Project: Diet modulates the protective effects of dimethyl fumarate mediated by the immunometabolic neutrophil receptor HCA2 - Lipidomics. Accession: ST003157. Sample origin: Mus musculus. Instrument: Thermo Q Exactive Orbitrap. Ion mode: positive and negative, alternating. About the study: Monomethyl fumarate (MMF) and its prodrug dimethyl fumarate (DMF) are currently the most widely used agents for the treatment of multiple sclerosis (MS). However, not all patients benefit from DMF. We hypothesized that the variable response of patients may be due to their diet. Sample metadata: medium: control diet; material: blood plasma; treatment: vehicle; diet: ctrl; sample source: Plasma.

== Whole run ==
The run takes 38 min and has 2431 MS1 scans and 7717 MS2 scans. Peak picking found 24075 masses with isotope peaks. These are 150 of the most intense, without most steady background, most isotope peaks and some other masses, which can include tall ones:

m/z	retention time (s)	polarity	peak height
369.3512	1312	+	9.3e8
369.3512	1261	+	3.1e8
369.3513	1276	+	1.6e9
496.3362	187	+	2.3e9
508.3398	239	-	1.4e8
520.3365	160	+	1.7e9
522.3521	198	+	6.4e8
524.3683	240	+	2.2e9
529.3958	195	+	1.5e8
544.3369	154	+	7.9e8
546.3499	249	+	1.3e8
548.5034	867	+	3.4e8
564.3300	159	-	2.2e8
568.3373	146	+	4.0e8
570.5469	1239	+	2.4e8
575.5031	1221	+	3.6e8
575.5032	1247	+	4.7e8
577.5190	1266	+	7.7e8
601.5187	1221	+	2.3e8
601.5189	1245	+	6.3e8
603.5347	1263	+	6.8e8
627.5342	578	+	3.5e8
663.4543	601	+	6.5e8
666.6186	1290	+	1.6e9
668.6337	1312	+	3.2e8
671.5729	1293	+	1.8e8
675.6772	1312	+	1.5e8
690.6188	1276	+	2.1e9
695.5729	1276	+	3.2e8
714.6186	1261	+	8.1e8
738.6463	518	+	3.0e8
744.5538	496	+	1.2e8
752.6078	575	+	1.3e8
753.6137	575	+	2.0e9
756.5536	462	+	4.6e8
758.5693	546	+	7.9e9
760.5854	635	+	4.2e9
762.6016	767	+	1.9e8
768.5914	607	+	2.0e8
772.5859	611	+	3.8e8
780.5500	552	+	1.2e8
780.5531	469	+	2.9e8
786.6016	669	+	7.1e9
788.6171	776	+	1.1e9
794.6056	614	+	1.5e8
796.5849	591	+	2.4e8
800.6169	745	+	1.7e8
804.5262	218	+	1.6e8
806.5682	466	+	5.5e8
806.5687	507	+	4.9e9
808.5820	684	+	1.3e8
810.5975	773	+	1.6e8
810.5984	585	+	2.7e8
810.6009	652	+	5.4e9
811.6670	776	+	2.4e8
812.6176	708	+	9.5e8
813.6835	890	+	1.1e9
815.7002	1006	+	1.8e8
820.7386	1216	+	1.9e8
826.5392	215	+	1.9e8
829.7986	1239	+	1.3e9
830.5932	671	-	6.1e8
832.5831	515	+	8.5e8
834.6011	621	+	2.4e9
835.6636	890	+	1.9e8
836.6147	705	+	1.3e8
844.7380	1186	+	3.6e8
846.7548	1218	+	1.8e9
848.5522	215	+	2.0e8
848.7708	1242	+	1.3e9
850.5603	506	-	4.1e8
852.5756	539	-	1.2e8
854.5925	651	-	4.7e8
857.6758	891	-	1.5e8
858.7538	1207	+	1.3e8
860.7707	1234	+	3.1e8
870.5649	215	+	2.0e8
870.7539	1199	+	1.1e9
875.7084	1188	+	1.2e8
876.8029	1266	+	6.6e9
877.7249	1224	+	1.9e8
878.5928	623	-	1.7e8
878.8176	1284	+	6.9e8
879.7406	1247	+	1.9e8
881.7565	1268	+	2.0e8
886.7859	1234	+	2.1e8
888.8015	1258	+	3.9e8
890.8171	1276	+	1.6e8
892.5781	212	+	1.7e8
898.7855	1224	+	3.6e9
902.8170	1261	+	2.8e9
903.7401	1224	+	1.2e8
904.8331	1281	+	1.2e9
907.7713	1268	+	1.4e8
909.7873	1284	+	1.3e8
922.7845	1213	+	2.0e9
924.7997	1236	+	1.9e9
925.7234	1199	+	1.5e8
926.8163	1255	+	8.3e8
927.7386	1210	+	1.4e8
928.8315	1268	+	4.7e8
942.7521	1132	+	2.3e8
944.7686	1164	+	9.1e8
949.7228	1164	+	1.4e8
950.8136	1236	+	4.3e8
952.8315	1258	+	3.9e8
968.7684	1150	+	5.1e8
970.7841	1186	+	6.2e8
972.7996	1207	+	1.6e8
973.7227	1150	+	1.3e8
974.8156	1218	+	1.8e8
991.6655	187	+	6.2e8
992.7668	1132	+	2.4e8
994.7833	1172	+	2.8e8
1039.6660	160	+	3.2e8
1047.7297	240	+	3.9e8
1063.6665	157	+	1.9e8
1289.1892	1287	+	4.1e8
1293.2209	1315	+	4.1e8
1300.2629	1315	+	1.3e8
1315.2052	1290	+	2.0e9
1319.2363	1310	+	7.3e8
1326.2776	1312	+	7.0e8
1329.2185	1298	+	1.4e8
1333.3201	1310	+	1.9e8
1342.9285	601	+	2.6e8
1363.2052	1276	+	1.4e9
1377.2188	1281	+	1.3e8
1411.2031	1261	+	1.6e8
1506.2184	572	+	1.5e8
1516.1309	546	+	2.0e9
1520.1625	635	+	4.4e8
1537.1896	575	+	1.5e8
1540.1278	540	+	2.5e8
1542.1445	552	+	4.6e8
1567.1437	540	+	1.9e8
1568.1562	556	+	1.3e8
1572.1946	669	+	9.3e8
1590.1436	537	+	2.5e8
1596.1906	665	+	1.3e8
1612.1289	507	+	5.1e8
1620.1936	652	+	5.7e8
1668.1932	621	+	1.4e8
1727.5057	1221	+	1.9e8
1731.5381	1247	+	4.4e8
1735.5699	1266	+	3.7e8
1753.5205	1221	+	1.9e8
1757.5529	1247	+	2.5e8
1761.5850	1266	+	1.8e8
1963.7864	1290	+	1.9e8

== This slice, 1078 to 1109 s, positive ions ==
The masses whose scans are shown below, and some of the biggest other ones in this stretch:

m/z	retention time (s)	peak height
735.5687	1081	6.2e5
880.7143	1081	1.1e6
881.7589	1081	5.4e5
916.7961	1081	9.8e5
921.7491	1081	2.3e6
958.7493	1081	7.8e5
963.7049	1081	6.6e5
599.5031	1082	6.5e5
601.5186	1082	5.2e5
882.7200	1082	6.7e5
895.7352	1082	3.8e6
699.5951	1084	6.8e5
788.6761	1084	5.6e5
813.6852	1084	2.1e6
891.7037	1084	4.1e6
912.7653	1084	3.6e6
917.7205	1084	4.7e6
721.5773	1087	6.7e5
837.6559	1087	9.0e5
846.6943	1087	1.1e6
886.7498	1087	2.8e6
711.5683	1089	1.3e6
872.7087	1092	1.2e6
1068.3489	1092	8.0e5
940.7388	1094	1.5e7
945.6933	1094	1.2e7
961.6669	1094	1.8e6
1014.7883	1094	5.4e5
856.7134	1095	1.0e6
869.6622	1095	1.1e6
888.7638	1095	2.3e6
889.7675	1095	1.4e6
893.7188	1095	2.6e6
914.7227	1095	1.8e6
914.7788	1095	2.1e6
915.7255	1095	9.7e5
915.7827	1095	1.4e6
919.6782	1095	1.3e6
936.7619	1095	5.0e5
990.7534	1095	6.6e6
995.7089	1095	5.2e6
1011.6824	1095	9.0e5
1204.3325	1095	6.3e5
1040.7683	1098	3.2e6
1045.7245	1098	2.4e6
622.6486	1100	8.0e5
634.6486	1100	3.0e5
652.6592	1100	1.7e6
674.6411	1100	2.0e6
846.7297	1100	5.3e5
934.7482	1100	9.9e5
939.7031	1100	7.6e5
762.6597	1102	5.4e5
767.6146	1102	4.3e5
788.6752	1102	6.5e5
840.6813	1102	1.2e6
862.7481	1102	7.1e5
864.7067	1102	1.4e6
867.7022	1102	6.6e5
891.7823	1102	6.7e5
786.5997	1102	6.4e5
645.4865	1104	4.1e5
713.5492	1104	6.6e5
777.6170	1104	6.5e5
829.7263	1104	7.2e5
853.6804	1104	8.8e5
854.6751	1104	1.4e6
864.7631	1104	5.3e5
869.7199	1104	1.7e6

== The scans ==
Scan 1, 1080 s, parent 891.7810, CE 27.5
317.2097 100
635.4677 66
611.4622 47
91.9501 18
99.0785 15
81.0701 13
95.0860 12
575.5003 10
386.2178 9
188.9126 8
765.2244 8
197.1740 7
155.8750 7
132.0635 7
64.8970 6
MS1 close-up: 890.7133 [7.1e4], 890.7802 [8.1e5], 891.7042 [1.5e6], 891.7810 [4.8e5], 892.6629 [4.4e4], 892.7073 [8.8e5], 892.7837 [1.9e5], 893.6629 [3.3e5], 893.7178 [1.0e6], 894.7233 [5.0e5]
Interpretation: Fragments with one fitting formula: 95.0860 C7H11+, 81.0701 C6H9+. The spectrum may be mixed.

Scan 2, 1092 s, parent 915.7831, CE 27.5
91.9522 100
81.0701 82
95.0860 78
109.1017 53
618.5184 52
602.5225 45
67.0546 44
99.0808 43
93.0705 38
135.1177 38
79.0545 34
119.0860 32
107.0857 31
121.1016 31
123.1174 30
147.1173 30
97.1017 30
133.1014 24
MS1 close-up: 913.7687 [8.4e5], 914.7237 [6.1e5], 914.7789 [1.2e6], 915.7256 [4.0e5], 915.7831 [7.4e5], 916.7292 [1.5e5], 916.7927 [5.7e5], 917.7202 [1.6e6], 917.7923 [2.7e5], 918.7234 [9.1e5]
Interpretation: Ion formula C57H104NO7+; adduct and structure open. What was isolated is the M+1 isotope of that ion.

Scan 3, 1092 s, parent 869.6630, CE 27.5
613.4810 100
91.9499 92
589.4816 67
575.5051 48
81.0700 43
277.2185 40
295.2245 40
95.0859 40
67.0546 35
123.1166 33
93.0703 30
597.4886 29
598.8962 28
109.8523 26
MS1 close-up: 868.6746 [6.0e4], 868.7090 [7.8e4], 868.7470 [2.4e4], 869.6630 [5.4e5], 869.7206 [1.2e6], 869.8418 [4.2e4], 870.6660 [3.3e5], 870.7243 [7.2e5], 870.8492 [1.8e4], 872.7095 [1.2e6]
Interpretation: Best ion formula, uncertain: C55H90NaO6+. The spectrum may be mixed.
Assigned peaks: 67.0546: C5H7+; 81.0700: C6H9+; 93.0703: C7H9+; 95.0859: C7H11+; 123.1166: C9H15+; 277.2185: C18H29O2+; 295.2245: C16H32NaO3+

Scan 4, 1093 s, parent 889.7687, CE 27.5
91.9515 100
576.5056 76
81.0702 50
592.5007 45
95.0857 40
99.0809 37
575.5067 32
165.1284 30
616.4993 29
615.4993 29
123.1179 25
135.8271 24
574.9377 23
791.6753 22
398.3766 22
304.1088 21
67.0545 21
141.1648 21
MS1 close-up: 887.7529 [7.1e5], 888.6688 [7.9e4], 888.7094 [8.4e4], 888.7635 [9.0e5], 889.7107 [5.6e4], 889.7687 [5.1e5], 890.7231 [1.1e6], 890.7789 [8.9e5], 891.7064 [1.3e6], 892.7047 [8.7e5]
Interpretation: Best ion formula, uncertain: C55H102NO7+. What was isolated is the M+1 isotope of that ion.

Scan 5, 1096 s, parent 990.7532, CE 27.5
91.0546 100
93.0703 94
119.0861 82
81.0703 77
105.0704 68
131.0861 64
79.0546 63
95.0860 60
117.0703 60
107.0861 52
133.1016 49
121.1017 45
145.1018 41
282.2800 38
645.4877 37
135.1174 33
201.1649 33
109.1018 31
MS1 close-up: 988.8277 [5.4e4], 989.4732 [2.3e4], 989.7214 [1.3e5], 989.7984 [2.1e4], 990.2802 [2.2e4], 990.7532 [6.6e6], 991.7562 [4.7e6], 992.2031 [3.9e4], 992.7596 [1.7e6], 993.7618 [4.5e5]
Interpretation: Ion formula C65H100NO6+; adduct and structure open. Class: Glycerolipids.
Assigned peaks: 79.0546: C6H7+; 81.0703: C6H9+; 91.0546: C7H7+; 93.0703: C7H9+; 95.0860: C7H11+; 105.0704: C8H9+; 107.0861: C8H11+; 109.1018: C8H13+; 117.0703: C9H9+; 119.0861: C9H11+; 121.1017: C9H13+; 131.0861: C10H11+; 133.1016: C10H13+; 135.1174: C10H15+; 145.1018: C11H13+; 201.1649: C15H21+; 282.2800: C18H36NO+; 645.4877: C43H65O4+

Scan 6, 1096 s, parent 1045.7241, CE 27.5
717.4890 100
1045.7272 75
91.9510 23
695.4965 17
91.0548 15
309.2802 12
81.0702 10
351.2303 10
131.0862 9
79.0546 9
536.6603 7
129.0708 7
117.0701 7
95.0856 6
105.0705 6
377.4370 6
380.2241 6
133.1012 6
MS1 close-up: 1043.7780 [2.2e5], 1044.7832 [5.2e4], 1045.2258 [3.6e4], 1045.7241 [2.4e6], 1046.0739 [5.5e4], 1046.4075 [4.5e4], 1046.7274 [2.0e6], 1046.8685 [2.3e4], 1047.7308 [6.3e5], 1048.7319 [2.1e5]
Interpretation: Best ion formula, uncertain: C69H98NaO6+.
Assigned peaks: 79.0546: C6H7+; 81.0702: C6H9+; 91.0548: C7H7+; 95.0856: C7H11+; 105.0705: C8H9+; 117.0701: C9H9+; 129.0708: C10H9+; 131.0862: C10H11+; 133.1012: C10H13+; 309.2802: C20H37O2+; 1045.7272: precursor

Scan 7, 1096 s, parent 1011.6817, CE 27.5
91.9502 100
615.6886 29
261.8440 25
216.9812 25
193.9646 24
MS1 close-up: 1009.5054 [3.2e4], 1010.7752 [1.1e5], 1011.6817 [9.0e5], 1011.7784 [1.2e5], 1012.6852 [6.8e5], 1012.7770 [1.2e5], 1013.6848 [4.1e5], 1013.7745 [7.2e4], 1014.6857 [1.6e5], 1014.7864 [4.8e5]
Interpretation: Elutes with scan 5, and the two masses fit one molecule, C65H96O6, as [M+NH4]+ there and [M+K]+ here. The ion is then C65H96KO6+.

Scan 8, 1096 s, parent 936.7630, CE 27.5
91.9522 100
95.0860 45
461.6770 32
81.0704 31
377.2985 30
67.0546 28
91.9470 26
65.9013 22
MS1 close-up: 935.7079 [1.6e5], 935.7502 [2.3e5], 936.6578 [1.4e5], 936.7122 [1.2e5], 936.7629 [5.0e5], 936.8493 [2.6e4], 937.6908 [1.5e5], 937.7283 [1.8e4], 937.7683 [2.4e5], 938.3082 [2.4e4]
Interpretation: Ion formula C57H103NNaO7+; adduct and structure open. This ion alone may not settle the call. Much of the strong signal is not assigned to this ion.

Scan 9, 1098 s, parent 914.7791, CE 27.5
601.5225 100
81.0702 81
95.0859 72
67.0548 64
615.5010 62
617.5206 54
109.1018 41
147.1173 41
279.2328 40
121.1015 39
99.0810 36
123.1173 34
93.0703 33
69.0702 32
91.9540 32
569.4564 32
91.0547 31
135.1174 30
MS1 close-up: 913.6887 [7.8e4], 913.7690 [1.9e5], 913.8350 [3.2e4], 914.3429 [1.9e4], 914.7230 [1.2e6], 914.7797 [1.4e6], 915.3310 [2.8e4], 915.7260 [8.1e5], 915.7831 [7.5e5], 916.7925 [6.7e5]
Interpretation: Best ion formula, uncertain: C57H104NO7+.
Assigned peaks: 67.0548: C5H7+; 69.0702: C5H9+; 81.0702: C6H9+; 91.0547: C7H7+; 93.0703: C7H9+; 95.0859: C7H11+; 99.0810: C6H11O+; 109.1018: C8H13+; 121.1015: C9H13+; 123.1173: C9H15+; 135.1174: C10H15+; 147.1173: C11H15+; 279.2328: C18H31O2+; 569.4564: C37H61O4+; 601.5225: C39H69O4+; 615.5010: C39H67O5+; 617.5206: C39H69O5+

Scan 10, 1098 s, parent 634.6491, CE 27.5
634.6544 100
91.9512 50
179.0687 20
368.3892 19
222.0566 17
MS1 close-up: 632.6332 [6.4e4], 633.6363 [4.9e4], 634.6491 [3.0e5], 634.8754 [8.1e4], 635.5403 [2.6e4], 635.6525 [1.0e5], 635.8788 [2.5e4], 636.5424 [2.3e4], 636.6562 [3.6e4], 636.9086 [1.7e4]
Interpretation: Best ion formula, uncertain: C42H84NO2+.

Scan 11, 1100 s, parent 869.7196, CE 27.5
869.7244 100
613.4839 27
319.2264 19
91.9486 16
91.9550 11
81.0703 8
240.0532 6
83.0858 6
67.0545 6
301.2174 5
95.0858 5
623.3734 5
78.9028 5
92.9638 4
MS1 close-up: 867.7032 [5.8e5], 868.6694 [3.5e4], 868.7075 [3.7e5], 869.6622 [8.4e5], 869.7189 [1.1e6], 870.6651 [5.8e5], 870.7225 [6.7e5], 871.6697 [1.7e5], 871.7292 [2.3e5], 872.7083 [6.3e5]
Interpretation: Fragments with one fitting formula: 95.0858 C7H11+, 83.0858 C6H11+, 81.0703 C6H9+, 67.0545 C5H7+.

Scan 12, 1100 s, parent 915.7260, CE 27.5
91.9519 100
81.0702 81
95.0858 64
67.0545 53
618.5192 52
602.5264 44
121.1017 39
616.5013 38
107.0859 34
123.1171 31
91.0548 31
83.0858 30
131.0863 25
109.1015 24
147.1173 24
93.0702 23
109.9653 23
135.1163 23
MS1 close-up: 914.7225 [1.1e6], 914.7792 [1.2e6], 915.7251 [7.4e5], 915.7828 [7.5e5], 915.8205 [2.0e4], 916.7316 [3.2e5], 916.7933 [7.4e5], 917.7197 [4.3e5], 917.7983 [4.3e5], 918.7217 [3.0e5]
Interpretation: Ion formula C59H96NO6+; adduct and structure open. Class: Glycerolipids. What was isolated is the M+1 isotope of that ion. The spectrum may be mixed.

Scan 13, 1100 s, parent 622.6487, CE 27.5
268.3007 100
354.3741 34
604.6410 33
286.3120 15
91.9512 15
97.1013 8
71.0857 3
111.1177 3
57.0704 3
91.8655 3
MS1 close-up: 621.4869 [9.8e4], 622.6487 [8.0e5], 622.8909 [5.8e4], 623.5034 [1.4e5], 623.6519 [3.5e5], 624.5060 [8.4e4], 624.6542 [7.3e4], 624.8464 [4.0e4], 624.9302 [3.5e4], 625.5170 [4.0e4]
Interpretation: Likely formula C41H83NO2 ([M+H]+, ion C41H84NO2+). Class: Fatty Acyls.
Assigned peaks: 97.1013: C7H13+; 268.3007: C18H38N+; 286.3120: C18H40NO+; 354.3741: C23H48NO+; 604.6410: C41H82NO+
Structure candidates for C41H83NO2 [M+H]+, most likely first: CCCCCCCCCCCCCCCCCCCCCCC(=O)NC(C)C(O)CCCCCCCCCCCCCCC (in silico), p=19%; not listed, p=81%

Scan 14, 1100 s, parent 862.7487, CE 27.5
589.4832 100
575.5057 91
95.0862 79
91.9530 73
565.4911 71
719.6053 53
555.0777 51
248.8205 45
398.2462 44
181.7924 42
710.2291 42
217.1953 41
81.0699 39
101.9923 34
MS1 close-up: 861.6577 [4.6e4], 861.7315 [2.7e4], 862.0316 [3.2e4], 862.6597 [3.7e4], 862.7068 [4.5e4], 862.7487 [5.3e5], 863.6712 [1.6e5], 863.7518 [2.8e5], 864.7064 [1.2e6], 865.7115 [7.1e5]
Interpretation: Ion formula C53H100NO7+; adduct and structure open. Class: Glycerolipids. A better scan would help confirm this.
Assigned peaks: 81.0699: C6H9+; 95.0862: C7H11+; 217.1953: C16H25+; 575.5057: C37H67O4+; 589.4832: C37H65O5+

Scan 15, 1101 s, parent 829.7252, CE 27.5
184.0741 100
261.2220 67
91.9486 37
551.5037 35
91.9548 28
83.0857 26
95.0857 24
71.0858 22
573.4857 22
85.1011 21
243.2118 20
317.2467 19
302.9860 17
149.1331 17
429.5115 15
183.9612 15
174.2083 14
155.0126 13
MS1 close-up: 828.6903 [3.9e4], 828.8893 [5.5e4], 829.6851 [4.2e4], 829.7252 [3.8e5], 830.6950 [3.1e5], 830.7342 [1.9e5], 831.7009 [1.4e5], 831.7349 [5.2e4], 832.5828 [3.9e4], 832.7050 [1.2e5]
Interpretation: Fragments with one fitting formula: 149.1331 C11H17+, 95.0857 C7H11+, 85.1011 C6H13+, 83.0857 C6H11+, 71.0858 C5H11+.

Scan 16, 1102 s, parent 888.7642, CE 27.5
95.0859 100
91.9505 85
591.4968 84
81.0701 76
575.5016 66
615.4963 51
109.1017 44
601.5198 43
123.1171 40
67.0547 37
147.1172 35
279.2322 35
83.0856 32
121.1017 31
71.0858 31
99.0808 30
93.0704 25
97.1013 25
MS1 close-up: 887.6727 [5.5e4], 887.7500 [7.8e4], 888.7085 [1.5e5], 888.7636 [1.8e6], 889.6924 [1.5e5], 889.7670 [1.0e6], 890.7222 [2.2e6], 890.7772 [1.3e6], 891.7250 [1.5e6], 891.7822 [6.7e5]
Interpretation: Best ion formula, uncertain: C55H102NO7+.
Assigned peaks: 67.0547: C5H7+; 71.0858: C5H11+; 81.0701: C6H9+; 83.0856: C6H11+; 93.0704: C7H9+; 95.0859: C7H11+; 97.1013: C7H13+; 99.0808: C6H11O+; 109.1017: C8H13+; 121.1017: C9H13+; 123.1171: C9H15+; 147.1172: C11H15+; 279.2322: C18H31O2+; 575.5016: C37H67O4+; 591.4968: C37H67O5+; 601.5198: C39H69O4+; 615.4963: C39H67O5+

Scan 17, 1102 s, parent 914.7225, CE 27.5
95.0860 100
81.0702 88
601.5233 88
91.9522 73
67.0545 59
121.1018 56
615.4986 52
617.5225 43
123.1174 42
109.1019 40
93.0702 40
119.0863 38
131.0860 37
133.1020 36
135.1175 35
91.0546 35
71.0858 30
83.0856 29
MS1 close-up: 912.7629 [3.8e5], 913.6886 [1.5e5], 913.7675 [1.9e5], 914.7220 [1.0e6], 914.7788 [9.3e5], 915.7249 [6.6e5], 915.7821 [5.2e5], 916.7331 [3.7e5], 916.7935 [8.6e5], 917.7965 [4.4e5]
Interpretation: Ion formula C59H96NO6+; adduct and structure open. Class: Glycerolipids. A better scan would help confirm this.
Assigned peaks: 67.0545: C5H7+; 71.0858: C5H11+; 81.0702: C6H9+; 83.0856: C6H11+; 91.0546: C7H7+; 93.0702: C7H9+; 95.0860: C7H11+; 109.1019: C8H13+; 119.0863: C9H11+; 121.1018: C9H13+; 123.1174: C9H15+; 131.0860: C10H11+; 133.1020: C10H13+; 135.1175: C10H15+; 601.5233: C39H69O4+; 615.4986: C39H67O5+

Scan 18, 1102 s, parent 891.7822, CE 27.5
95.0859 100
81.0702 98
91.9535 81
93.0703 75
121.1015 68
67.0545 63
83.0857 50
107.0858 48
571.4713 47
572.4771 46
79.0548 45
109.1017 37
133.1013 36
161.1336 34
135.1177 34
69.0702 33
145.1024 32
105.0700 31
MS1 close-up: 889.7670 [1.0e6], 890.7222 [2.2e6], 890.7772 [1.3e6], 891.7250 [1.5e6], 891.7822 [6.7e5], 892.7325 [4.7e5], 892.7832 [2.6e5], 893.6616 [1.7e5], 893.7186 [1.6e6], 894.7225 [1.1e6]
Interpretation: Fragments with one fitting formula: 161.1336 C12H17+, 145.1024 C11H13+, 135.1177 C10H15+, 133.1013 C10H13+, 121.1015 C9H13+, 109.1017 C8H13+, 107.0858 C8H11+, 105.0700 C8H9+, 95.0859 C7H11+, 93.0703 C7H9+, 83.0857 C6H11+, 81.0702 C6H9+, 79.0548 C6H7+, 69.0702 C5H9+, 67.0545 C5H7+. The spectrum may be mixed.

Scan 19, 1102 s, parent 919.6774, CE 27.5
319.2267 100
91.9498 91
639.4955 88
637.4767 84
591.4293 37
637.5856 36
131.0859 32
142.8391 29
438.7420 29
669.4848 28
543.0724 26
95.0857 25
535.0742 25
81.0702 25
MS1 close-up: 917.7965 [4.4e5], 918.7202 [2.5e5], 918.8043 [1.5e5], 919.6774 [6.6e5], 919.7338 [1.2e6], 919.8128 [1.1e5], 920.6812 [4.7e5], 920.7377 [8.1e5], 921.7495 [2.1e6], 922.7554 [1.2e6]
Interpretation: Best ion formula, uncertain: C59H92NaO6+. This ion alone may not settle the call. The spectrum may be mixed.

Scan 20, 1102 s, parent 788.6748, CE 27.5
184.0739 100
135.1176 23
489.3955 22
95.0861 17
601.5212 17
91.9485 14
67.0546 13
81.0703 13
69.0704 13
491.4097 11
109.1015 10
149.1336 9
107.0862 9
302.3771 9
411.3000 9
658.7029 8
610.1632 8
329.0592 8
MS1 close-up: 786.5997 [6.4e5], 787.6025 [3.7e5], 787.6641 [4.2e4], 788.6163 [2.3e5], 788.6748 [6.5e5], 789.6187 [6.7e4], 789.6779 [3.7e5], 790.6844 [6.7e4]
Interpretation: [M+NH4]+ of TG 46:4, C49H86O6 (rule-based lipid annotation). Only the total of carbons and double bonds is known.
Assigned peaks: 67.0546: C5H7+; 69.0704: C5H9+; 81.0703: C6H9+; 95.0861: C7H11+; 107.0862: C8H11+; 109.1015: C8H13+; 135.1176: C10H15+; 149.1336: C11H17+; 489.3955: C31H53O4+; 491.4097: C31H55O4+; 601.5212: C39H69O4+

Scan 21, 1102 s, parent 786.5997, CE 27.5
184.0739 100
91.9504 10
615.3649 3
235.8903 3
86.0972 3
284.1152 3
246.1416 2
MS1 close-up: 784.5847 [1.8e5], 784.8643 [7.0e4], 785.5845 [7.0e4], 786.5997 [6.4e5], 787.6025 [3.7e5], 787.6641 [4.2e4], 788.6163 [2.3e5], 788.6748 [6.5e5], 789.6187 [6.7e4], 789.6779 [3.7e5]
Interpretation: PC 36:2, C44H84NO8P, [M+H]+; phosphatidylcholine by its class-specific fragments.
Assigned peaks: 184.0739: C5H15NO4P+

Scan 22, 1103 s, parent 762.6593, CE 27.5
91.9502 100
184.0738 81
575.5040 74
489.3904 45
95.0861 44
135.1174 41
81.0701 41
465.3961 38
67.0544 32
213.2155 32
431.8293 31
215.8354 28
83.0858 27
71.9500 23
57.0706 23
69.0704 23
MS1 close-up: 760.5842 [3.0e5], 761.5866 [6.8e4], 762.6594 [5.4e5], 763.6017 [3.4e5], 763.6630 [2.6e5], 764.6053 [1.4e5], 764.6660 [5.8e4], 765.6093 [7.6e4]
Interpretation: Lipid: TG 44:3 (C47H84O6, [M+NH4]+).
Assigned peaks: 57.0706: C4H9+; 67.0544: C5H7+; 69.0704: C5H9+; 81.0701: C6H9+; 83.0858: C6H11+; 95.0861: C7H11+; 135.1174: C10H15+; 465.3961: C29H53O4+; 575.5040: C37H67O4+

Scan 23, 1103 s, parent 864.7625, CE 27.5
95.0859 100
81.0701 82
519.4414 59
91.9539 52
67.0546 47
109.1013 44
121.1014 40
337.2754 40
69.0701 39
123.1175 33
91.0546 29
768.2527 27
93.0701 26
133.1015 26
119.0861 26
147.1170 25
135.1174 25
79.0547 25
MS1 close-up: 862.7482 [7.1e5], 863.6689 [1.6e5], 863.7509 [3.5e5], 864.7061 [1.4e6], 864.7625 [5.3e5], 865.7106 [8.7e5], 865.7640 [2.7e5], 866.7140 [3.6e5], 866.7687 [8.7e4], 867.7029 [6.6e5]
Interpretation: Best ion formula, uncertain: C53H100NO7+. The spectrum may be mixed.

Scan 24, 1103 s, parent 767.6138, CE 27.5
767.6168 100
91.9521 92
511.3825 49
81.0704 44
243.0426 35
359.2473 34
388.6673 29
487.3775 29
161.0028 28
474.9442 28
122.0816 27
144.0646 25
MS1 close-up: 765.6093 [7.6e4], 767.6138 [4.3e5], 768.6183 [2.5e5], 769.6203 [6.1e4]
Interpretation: Elutes with scan 22, and together they fit one molecule, C47H84O6, as [M+NH4]+ there and [M+Na]+ here. That would make the ion C47H84NaO6+.

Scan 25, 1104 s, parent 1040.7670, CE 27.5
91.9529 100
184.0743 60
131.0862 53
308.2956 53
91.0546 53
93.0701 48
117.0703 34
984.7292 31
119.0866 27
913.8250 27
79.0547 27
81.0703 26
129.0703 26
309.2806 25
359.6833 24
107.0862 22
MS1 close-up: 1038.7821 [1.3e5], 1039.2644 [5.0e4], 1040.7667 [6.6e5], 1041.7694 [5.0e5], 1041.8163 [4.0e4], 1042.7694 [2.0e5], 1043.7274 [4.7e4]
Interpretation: Fragments with one fitting formula: 131.0862 C10H11+, 129.0703 C10H9+, 119.0866 C9H11+, 117.0703 C9H9+, 107.0862 C8H11+, 93.0701 C7H9+, 91.0546 C7H7+, 81.0703 C6H9+, 79.0547 C6H7+. Possible markers: 91.0546 (benzyl or tropylium).

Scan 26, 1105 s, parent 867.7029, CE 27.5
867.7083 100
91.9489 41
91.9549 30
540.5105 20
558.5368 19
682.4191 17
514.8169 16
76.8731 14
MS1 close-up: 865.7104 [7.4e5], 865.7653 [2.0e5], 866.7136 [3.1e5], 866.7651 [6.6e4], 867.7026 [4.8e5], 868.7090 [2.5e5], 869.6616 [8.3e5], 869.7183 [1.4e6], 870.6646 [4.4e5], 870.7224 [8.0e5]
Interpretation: Ion formula C53H96NaO7+; adduct and structure open. This ion alone may not settle the call.

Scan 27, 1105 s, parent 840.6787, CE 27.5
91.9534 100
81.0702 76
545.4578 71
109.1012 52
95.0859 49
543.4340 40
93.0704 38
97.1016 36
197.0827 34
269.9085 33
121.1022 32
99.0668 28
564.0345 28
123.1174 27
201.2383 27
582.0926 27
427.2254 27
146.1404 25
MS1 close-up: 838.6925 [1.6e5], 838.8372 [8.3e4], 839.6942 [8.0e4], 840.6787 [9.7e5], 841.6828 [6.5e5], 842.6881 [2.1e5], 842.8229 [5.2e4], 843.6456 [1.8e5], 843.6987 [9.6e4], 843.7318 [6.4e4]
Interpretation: Fragments with one fitting formula: 146.1404 C5H16N5+, 123.1174 C9H15+, 121.1022 C9H13+, 109.1012 C8H13+, 97.1016 C7H13+, 95.0859 C7H11+, 93.0704 C7H9+, 81.0702 C6H9+.

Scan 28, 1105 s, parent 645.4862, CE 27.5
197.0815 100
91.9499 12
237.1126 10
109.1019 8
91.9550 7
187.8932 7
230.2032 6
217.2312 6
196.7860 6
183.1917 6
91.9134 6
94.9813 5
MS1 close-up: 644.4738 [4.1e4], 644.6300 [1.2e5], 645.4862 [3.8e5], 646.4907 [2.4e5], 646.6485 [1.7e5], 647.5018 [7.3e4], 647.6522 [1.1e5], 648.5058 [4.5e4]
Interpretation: Fragments with one fitting formula: 109.1019 C8H13+.

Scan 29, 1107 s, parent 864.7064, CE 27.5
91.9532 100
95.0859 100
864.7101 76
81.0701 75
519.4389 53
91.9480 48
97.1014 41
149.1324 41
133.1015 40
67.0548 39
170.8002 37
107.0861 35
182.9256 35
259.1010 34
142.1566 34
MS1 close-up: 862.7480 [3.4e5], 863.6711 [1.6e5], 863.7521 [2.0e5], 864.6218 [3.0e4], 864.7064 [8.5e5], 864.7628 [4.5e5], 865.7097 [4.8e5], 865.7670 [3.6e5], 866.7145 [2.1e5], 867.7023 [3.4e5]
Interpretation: Ion formula C55H94NO6+; adduct and structure open. Class: Glycerolipids. A better scan would help confirm this.
Assigned peaks: 67.0548: C5H7+; 81.0701: C6H9+; 95.0859: C7H11+; 97.1014: C7H13+; 107.0861: C8H11+; 133.1015: C10H13+; 149.1324: C11H17+; 519.4389: C33H59O4+; 864.7101: precursor

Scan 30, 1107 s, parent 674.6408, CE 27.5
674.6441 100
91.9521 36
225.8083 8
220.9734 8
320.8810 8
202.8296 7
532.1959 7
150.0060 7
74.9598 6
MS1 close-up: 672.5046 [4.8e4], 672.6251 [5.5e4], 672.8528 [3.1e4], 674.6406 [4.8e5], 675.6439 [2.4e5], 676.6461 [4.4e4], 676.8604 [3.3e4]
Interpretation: Ion formula C42H85NNaO3+; adduct and structure open. This ion alone may not settle the call.

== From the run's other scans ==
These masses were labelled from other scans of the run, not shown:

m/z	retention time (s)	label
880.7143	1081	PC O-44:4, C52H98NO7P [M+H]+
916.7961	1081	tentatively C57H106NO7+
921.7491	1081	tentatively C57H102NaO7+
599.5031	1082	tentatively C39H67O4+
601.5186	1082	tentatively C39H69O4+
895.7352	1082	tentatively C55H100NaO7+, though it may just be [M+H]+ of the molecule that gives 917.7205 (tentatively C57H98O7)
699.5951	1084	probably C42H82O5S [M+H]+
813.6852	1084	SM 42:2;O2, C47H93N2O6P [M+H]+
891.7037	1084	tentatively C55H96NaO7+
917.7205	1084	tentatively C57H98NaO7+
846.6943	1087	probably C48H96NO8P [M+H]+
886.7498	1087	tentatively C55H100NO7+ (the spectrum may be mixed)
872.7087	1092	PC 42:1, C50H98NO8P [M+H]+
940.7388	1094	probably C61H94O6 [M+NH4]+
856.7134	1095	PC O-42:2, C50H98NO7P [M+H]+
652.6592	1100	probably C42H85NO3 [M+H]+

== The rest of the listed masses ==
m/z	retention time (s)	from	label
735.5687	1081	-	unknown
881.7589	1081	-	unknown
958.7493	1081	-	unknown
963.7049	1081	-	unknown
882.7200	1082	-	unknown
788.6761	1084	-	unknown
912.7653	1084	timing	probably [M+NH4]+ of the molecule that gives 917.7205 (tentatively C57H98O7)
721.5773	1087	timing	probably [M+Na]+ of the molecule that gives 699.5951 (C42H82O5S)
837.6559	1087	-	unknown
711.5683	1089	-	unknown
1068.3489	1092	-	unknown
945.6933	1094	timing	probably [M+Na]+ of the molecule that gives 940.7388 (C61H94O6)
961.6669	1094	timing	probably [M+K]+ of the molecule that gives 940.7388 (C61H94O6)
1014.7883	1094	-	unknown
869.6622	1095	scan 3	tentatively C55H90NaO6+ (the spectrum may be mixed)
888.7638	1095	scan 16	tentatively C55H102NO7+
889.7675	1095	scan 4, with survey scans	probably an isotope peak of 888.7638
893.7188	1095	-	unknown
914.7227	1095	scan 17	probably C59H96NO6+
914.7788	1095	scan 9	tentatively C57H104NO7+
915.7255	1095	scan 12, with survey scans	probably an isotope peak of 914.7227
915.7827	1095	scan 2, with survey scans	probably an isotope peak of 914.7788
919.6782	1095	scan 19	tentatively C59H92NaO6+ (the spectrum may be mixed)
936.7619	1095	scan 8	probably C57H103NNaO7+ (the spectrum may be mixed)
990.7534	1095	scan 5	C65H100NO6+, which with 995.7089 and 1011.6824 fits [M+NH4]+ of C65H96O6
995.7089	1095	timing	probably [M+Na]+ of the molecule that gives 990.7534 (C65H96O6)
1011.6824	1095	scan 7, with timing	probably [M+K]+ of the molecule that gives 990.7534 (C65H96O6)
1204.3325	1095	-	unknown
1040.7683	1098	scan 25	unknown
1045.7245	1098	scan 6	tentatively C69H98NaO6+
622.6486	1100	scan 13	probably C41H83NO2 [M+H]+
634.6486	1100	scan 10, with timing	probably [M+H-H2O]+ of the molecule that gives 652.6592 (C42H85NO3)
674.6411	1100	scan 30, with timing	probably [M+Na]+ of the molecule that gives 652.6592 (C42H85NO3)
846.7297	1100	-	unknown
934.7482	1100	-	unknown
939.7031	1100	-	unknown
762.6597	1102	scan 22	TG 44:3, C47H84O6 [M+NH4]+
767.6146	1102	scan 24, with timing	probably [M+Na]+ of the molecule that gives 762.6597 (TG 44:3)
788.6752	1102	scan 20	TG 46:4, C49H86O6 [M+NH4]+
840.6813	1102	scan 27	unknown
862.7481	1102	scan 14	probably C53H100NO7+
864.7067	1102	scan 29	probably C55H94NO6+
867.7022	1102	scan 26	probably C53H96NaO7+
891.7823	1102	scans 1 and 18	unknown
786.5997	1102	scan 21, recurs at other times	PC 36:2, C44H84NO8P [M+H]+ (perhaps background, or a peak's tail)
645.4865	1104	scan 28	unknown
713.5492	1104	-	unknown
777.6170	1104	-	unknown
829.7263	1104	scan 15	unknown
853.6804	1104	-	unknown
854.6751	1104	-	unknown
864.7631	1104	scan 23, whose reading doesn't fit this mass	unknown
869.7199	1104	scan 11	unknown

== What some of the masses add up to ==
- At 1084 s, 2 masses probably come from one molecule, C42H82O5S: 699.5951 [M+H]+ and 721.5773 [M+Na]+.
- At 1084 s, 2 masses probably come from one molecule, C57H98O7: 917.7205 [M+Na]+ and 912.7653 [M+NH4]+.
- At 1094 s, 3 masses probably come from one molecule, C61H94O6: 940.7388 [M+NH4]+, 945.6933 [M+Na]+ and 961.6669 [M+K]+.
- At 1095 s, 3 masses probably come from one molecule, C65H96O6: 990.7534 [M+NH4]+, 995.7089 [M+Na]+ and 1011.6824 [M+K]+.
- At 1100 s, 3 masses probably come from one molecule, C42H85NO3: 652.6592 [M+H]+, 674.6411 [M+Na]+ and 634.6486 [M+H-H2O]+.
- At 1102 s, 2 masses probably come from one molecule, TG 44:3 (C47H84O6): 762.6597 [M+NH4]+ and 767.6146 [M+Na]+.